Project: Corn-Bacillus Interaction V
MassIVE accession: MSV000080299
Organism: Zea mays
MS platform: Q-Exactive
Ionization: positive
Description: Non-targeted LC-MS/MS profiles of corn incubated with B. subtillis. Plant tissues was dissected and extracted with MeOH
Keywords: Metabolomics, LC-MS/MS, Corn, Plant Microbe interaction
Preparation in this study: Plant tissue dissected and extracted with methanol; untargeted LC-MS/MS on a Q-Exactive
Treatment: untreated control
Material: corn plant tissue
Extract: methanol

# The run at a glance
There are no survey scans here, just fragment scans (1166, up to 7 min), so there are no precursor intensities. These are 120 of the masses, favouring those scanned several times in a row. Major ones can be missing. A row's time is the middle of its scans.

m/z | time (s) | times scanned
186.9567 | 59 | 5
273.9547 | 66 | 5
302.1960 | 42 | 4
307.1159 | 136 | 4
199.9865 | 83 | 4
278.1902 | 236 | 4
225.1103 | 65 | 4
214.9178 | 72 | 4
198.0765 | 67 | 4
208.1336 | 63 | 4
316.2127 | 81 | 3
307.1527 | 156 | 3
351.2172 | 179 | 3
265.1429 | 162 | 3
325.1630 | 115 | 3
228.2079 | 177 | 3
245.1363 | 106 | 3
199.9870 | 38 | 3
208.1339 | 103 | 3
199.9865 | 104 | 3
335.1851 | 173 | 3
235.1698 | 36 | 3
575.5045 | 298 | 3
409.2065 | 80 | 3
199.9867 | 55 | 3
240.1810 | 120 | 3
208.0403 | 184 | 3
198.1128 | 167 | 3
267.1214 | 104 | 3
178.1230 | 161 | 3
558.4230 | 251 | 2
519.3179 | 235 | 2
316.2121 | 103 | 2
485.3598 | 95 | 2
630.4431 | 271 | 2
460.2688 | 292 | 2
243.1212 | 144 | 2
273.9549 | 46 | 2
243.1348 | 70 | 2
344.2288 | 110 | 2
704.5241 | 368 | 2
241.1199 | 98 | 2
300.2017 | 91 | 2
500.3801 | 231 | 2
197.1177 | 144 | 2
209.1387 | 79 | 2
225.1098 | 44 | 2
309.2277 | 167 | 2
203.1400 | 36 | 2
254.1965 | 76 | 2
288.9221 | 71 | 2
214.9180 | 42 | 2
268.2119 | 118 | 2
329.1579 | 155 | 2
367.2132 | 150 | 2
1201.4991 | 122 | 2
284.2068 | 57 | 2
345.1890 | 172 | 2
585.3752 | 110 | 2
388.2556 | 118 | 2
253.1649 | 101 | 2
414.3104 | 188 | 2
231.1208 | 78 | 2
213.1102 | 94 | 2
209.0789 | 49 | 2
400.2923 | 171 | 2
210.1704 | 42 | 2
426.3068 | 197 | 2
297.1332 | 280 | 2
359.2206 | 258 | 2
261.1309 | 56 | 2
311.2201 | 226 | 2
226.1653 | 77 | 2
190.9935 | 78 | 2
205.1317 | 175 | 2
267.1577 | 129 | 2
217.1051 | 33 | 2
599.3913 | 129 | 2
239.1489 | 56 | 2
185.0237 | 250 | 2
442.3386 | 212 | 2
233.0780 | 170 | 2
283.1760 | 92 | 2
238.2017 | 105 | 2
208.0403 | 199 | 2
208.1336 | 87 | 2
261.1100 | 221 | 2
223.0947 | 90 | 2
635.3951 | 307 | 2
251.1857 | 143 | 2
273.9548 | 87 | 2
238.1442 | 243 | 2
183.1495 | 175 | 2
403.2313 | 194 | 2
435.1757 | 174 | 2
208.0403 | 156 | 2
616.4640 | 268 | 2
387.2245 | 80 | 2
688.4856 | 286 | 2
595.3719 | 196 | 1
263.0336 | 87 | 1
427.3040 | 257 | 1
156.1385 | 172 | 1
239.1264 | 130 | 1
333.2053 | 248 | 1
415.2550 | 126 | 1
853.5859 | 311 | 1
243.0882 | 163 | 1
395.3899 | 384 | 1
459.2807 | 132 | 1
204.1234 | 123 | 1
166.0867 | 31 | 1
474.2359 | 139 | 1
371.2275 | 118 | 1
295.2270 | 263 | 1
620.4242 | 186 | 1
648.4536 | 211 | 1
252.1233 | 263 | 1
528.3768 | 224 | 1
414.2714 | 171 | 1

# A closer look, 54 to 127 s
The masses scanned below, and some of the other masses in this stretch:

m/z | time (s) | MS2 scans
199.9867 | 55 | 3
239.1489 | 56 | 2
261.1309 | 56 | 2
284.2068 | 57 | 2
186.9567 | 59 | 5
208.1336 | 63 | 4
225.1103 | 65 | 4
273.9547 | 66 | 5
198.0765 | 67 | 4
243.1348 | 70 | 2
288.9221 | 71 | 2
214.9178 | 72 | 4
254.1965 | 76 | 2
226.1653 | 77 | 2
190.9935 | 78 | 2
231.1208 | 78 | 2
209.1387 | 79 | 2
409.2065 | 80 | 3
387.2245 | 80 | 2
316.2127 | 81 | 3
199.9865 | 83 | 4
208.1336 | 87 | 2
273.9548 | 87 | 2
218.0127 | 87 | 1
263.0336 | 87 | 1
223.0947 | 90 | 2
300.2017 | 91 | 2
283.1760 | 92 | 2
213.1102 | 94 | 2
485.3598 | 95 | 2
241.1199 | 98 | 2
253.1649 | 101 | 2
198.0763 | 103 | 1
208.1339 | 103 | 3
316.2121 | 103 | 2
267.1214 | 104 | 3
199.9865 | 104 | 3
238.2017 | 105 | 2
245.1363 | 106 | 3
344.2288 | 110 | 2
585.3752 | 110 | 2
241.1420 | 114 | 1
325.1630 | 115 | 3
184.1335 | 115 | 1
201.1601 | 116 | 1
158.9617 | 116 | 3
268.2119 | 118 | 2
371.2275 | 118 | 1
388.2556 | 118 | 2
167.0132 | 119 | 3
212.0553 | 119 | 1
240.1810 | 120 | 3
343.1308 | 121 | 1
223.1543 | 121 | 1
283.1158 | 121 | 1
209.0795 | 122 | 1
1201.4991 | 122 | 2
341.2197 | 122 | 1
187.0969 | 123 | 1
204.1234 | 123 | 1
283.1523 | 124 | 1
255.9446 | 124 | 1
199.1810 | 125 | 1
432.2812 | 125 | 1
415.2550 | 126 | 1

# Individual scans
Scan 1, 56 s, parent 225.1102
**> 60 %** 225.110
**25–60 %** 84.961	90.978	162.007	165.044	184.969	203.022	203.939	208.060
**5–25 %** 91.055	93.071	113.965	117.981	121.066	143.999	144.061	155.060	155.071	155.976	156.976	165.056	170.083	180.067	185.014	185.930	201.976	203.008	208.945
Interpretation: Tentative composition C10H18NaO4+. A better scan would help confirm this. Much of the strong signal is not assigned to this ion.

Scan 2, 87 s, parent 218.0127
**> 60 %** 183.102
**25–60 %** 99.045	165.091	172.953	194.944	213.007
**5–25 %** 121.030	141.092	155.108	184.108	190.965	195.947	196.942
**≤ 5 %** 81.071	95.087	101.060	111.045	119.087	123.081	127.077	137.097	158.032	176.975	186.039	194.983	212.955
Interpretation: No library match. No formula scored well. Small ions: 99.045 C5H7O2+.

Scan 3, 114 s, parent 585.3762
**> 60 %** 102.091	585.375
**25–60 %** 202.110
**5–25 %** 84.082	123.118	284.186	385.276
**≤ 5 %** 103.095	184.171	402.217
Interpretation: Tentative composition C30H53N2O9+.
Annotated peaks: 84.082: C5H10N+; 102.091: C5H12NO+; 202.110: C12H14N2O+•; 284.186: C15H26NO4+; 585.375: precursor
Possible structures for C30H52N2O9 [M+H]+ (probability): CC1(C)CC(OC(=O)CCC(=O)OC2CC(C)(C)N(CCOC(=O)CCC(=O)O)C(C)(C)C2)CC(C)(C)N1CCO (in silico): 0.10; other: 0.90

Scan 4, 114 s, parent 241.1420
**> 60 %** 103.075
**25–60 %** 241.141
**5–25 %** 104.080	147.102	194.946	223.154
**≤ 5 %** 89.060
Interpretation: Tentative composition C13H21O4+. The call may need more than this one scan.
Annotated peaks: 103.075: C5H11O2+ loss of C8H10O2; 147.102: C7H15O3+ loss of C6H6O; 241.141: precursor

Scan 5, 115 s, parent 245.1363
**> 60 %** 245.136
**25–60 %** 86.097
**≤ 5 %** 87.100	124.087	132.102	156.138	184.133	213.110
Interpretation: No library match. No formula scored well. Small ions: 86.097 C5H12N+. Commonly read as 86.097 (leucine or isoleucine immonium), though other structures fit.

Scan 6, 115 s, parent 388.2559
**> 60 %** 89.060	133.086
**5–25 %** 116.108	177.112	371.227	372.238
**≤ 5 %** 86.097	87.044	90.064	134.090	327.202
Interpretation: [M+NH4]+ of C16H34O9, probably Octaethylene glycol, OCCOCCOCCOCCOCCOCCOCCOCCO. Likely class: Organooxygen compounds.
Annotated peaks: 89.060: C4H9O2+ from *CCOCCO; 133.086: C6H13O3+ from *CCOCCOCCO; 177.112: C8H17O4+ from *CCOCCOCCOCCO; 371.227: C16H35O9+ loss of NH3
Possible structures for C16H34O9 [M+NH4]+ (probability): Octaethylene glycol, OCCOCCOCCOCCOCCOCCOCCOCCO: 0.90; other: 0.10

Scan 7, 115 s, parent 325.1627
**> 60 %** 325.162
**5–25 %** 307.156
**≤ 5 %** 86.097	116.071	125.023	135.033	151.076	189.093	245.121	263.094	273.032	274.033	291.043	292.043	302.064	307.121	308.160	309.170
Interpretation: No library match. No formula scored well. Small ions: 116.071 C5H10NO2+, 86.097 C5H12N+. Commonly read as 86.097 (leucine or isoleucine immonium), though other structures fit.

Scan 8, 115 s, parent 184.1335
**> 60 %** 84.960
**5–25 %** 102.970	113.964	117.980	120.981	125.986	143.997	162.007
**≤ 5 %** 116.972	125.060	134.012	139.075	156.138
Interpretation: Ion formula C10H18NO2+; adduct and structure open. This ion alone may not settle the call. Much of the strong signal is not assigned to this ion.

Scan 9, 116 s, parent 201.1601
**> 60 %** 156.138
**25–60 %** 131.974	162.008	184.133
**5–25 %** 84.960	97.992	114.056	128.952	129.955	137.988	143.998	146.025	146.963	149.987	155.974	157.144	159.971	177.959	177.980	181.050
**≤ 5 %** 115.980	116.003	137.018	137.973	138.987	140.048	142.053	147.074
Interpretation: Ion formula C10H21N2O2+; adduct and structure open. Much of the strong signal is not assigned to this ion.

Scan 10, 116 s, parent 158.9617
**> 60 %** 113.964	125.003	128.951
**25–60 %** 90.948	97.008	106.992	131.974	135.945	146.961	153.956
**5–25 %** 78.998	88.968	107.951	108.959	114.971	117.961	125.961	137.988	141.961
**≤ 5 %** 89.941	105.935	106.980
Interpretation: Reads as salt cluster ion.

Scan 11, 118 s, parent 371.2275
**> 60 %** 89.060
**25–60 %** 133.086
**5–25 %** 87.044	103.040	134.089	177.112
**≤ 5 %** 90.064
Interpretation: Appears at about the same time as scan 6, and together they fit one molecule, C16H34O9, as [M+NH4]+ there and [M+H]+ here. [M+H]+ of C16H34O9: Octaethylene glycol, OCCOCCOCCOCCOCCOCCOCCOCCO. Likely class: Organooxygen compounds.
Annotated peaks: 87.044: C4H7O2+; 89.060: C4H9O2+ from *CCOCCO; 103.040: C4H7O3+; 133.086: C6H13O3+ from *CCOCCOCCO; 177.112: C8H17O4+ from *CCOCCOCCOCCO
Possible structures for C16H34O9 [M+H]+ (probability): Octaethylene glycol, OCCOCCOCCOCCOCCOCCOCCOCCO: 0.91; other: 0.09

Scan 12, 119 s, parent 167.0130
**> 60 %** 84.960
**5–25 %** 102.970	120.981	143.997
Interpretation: Reads as inorganic or metal-containing ion.

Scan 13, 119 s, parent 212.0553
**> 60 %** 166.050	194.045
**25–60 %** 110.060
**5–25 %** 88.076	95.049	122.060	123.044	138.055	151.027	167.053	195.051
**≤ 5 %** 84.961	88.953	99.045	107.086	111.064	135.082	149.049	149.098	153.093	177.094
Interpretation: [M+H]+ of C9H9NO5, probably DIMBOA, COc1ccc2c(c1)OC(O)C(=O)N2O.
Annotated peaks: 95.049: C6H7O+ loss of C3H3NO4; 110.060: C6H8NO+ loss of C3H2O4; 122.060: C7H8NO+ loss of C2H2O4; 123.044: C7H7O2+ loss of C2H3NO3; 138.055: C7H8NO2+ loss of C2H2O3; 166.050: C8H8NO3+ loss of CH2O2; 194.045: C9H8NO4+ loss of H2O
Possible structures for C9H9NO5 [M+H]+ (probability): DIMBOA, COc1ccc2c(c1)OC(O)C(=O)N2O: 0.78; other: 0.22

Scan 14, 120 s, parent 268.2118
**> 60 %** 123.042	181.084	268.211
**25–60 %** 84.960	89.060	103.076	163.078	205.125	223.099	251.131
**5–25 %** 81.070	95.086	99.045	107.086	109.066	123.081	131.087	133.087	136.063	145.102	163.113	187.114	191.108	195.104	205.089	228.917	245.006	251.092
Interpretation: Tentative composition C12H30NO5+. A better scan would help confirm this. Much of the strong signal is not assigned to this ion.

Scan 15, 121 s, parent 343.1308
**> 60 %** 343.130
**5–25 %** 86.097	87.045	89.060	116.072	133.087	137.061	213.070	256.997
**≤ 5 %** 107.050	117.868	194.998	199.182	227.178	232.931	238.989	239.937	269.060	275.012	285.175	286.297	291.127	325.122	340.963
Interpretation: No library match. No formula scored well. Small ions: 137.061 C8H9O2+, 107.050 C7H7O+, 89.060 C4H9O2+, 87.045 C4H7O2+, 86.097 C5H12N+. Commonly read as 89.060 (polyethylene glycol unit), 86.097 (leucine or isoleucine immonium), though other structures fit.

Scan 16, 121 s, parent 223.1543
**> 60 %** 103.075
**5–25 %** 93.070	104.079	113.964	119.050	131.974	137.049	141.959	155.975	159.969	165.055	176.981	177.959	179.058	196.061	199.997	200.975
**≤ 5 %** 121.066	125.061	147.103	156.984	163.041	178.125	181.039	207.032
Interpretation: Likely Tetraglyme, COCCOCCOCCOCCOC or a close isomer (C10H22O5, [M+H]+).
Annotated peaks: 93.070: C7H9+; 103.075: C5H11O2+ loss of C5H12O3
Possible structures for C10H22O5 [M+H]+ (probability): Tetraglyme, COCCOCCOCCOCCOC: 0.44; other: 0.56

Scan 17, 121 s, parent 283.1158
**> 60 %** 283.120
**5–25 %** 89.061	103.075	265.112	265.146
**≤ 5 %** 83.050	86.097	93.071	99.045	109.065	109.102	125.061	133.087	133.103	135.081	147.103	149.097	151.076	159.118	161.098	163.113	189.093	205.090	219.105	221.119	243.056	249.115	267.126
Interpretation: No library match. No formula scored well. Small ions: 133.087 C6H13O3+, 125.061 C7H9O2+, 109.102 C8H13+, 109.065 C7H9O+, 99.045 C5H7O2+, 93.071 C7H9+, 89.061 C4H9O2+, 86.097 C5H12N+, 83.050 C5H7O+. Commonly read as 133.087 (polyethylene glycol unit), 89.061 (polyethylene glycol unit), though other structures fit.

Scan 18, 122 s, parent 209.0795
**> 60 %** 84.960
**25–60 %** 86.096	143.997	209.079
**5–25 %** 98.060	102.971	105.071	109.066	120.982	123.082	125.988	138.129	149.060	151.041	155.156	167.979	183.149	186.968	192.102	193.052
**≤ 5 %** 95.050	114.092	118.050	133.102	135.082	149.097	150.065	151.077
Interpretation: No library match. No formula scored well. Small ions: 109.066 C7H9O+.

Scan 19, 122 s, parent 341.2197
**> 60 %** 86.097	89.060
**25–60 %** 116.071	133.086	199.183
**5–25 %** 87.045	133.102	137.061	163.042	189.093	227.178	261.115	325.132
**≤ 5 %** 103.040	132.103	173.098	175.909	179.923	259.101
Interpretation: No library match. No formula scored well. Small ions: 133.102 C10H13+, 116.071 C5H10NO2+, 89.060 C4H9O2+, 87.045 C4H7O2+, 86.097 C5H12N+. Commonly read as 89.060 (polyethylene glycol unit), 86.097 (leucine or isoleucine immonium), though other structures fit.

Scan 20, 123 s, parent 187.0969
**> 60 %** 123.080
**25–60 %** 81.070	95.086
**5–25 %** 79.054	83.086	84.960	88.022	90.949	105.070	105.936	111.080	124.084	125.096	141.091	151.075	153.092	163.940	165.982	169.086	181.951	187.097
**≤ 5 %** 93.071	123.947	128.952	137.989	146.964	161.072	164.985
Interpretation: Likely formula C9H14O4 ([M+H]+, ion C9H15O4+).
Annotated peaks: 79.054: C6H7+ loss of C3H8O4; 81.070: C6H9+ loss of C3H6O4; 83.086: C6H11+ loss of C3H4O4; 95.086: C7H11+ loss of C2H4O4; 105.070: C8H9+; 111.080: C7H11O+ loss of C2H4O3; 123.080: C8H11O+ loss of CH2O2 + H2O; 125.096: C8H13O+ loss of CH2O3; 141.091: C8H13O2+ loss of CH2O2; 151.075: C9H11O2+ loss of 2 H2O; 169.086: C9H13O3+ loss of H2O; 187.097: precursor

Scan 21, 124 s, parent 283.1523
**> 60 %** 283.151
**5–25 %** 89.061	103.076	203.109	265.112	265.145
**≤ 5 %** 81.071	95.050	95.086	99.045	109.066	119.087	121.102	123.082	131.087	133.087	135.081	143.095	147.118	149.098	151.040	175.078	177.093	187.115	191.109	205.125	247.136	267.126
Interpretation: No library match. No formula scored well. Small ions: 147.118 C11H15+, 131.087 C10H11+, 121.102 C9H13+, 119.087 C9H11+, 103.076 C5H11O2+, 99.045 C5H7O2+, 95.086 C7H11+, 89.061 C4H9O2+, 81.071 C6H9+. Commonly read as 89.061 (polyethylene glycol unit), though other structures fit.

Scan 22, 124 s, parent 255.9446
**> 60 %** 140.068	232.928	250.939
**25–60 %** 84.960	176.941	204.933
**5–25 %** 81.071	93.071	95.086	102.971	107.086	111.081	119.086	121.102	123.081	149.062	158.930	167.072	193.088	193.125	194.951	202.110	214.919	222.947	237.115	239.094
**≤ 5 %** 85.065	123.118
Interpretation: Reads as inorganic or metal-containing ion.

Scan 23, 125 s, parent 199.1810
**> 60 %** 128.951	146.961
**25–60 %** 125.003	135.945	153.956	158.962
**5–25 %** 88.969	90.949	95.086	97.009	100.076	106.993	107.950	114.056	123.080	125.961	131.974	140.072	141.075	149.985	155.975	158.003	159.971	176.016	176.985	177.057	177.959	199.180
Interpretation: Tentative composition C11H23N2O+. The call may need more than this one scan. Much of the strong signal is not assigned to this ion.

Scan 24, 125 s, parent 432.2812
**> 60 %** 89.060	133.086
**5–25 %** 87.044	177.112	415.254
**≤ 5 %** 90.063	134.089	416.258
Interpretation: [M+NH4]+ of C18H38O10, probably Nonaethylene glycol, OCCOCCOCCOCCOCCOCCOCCOCCOCCO.
Annotated peaks: 87.044: C4H7O2+; 89.060: C4H9O2+ from *CCOCCO; 133.086: C6H13O3+ from *CCOCCOCCO; 177.112: C8H17O4+ from *CCOCCOCCOCCO; 415.254: C18H39O10+ loss of NH3
Possible structures for C18H38O10 [M+NH4]+ (probability): Nonaethylene glycol, OCCOCCOCCOCCOCCOCCOCCOCCOCCO: 0.88; other: 0.12

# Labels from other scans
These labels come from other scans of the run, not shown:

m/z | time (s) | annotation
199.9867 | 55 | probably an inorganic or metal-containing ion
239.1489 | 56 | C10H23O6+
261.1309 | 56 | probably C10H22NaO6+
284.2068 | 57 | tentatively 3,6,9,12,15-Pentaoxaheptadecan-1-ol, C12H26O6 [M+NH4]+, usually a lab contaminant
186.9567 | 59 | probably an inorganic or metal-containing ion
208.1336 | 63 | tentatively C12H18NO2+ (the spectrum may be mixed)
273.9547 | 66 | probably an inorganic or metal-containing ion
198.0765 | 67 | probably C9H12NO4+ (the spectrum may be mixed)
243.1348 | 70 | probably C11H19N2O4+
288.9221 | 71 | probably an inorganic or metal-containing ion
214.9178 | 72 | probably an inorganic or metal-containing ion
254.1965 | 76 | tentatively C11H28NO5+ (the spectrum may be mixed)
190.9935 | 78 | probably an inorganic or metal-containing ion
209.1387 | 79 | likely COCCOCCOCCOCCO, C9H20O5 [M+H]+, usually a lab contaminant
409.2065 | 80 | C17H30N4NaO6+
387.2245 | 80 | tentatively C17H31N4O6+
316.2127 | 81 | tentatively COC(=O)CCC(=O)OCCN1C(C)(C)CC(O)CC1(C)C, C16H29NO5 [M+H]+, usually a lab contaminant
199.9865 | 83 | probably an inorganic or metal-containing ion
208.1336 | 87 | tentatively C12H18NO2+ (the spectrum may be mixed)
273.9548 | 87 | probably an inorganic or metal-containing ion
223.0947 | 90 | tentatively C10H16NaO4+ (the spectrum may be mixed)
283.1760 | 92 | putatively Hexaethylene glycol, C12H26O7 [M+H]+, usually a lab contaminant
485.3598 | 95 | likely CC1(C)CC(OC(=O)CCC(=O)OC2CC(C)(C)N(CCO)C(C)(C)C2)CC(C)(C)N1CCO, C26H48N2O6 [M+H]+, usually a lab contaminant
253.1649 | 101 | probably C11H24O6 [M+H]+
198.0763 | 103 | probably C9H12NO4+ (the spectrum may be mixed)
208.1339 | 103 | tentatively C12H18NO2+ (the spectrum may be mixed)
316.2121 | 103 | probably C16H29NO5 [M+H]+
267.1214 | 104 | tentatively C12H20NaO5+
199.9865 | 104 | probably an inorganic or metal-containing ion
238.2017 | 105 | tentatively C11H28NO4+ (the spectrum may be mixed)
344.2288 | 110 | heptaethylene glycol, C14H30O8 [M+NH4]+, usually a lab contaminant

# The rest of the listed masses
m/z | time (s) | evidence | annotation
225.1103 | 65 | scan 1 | tentatively C10H18NaO4+ (the spectrum may be mixed)
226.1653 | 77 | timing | probably [M+NH4]+ of the molecule that gives 209.1387 (likely COCCOCCOCCOCCO), usually a lab contaminant
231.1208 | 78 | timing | probably [M+Na]+ of the molecule that gives 209.1387 (likely COCCOCCOCCOCCO), usually a lab contaminant
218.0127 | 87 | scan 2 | unknown
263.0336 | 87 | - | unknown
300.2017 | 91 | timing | probably [M+NH4]+ of the molecule that gives 283.1760 (putatively Hexaethylene glycol), usually a lab contaminant
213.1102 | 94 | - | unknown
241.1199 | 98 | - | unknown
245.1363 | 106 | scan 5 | unknown
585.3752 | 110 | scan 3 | tentatively C30H53N2O9+
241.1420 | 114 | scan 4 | tentatively C13H21O4+
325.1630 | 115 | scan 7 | unknown
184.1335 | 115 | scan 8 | probably C10H18NO2+ (the spectrum may be mixed)
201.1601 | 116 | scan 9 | probably C10H21N2O2+ (the spectrum may be mixed)
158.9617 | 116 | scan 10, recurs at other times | probably a salt cluster ion (perhaps background, or a peak's tail)
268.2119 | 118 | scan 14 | tentatively C12H30NO5+ (the spectrum may be mixed)
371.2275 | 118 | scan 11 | Octaethylene glycol, C16H34O9 [M+H]+, usually a lab contaminant
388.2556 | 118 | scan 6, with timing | probably [M+NH4]+ of the molecule that gives 371.2275 (Octaethylene glycol), usually a lab contaminant
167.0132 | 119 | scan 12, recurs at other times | probably an inorganic or metal-containing ion (perhaps background, or a peak's tail)
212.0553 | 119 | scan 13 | likely DIMBOA, C9H9NO5 [M+H]+
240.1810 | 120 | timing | probably [M+NH4]+ of the molecule that gives 223.1543 (likely Tetraglyme or an isomer), usually a lab contaminant
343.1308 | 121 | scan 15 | unknown
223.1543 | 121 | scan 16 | likely Tetraglyme or an isomer, C10H22O5 [M+H]+, usually a lab contaminant
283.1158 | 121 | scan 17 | unknown
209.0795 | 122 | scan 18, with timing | probably [M+Na]+ of the molecule that gives 187.0969 (C9H14O4)
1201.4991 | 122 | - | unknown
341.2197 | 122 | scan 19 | unknown
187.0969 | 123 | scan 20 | probably C9H14O4 [M+H]+
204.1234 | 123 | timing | probably [M+NH4]+ of the molecule that gives 187.0969 (C9H14O4)
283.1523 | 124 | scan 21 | unknown
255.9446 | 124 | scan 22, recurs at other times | probably an inorganic or metal-containing ion (perhaps background, or a peak's tail)
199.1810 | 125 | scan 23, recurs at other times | tentatively C11H23N2O+ (the spectrum may be mixed) (perhaps background, or a peak's tail)
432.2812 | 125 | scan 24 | likely Nonaethylene glycol, C18H38O10 [M+NH4]+, usually a lab contaminant
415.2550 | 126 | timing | probably [M+H]+ of the molecule that gives 432.2812 (likely Nonaethylene glycol), usually a lab contaminant

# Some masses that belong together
- At 79 s, 3 masses probably come from one molecule, likely COCCOCCOCCOCCO (C9H20O5), usually a lab contaminant: 209.1387 [M+H]+, 231.1208 [M+Na]+ and 226.1653 [M+NH4]+.
- At 92 s, 2 masses probably come from one molecule, putatively Hexaethylene glycol (C12H26O7), usually a lab contaminant: 283.1760 [M+H]+ and 300.2017 [M+NH4]+.
- At 118 s, 2 masses probably come from one molecule, Octaethylene glycol (C16H34O9), usually a lab contaminant: 371.2275 [M+H]+ and 388.2556 [M+NH4]+.
- At 121 s, 2 masses probably come from one molecule, likely Tetraglyme or an isomer (C10H22O5), usually a lab contaminant: 223.1543 [M+H]+ and 240.1810 [M+NH4]+.
- At 123 s, 3 masses probably come from one molecule, C9H14O4: 187.0969 [M+H]+, 209.0795 [M+Na]+ and 204.1234 [M+NH4]+.
- At 125 s, 2 masses probably come from one molecule, likely Nonaethylene glycol (C18H38O10), usually a lab contaminant: 432.2812 [M+NH4]+ and 415.2550 [M+H]+.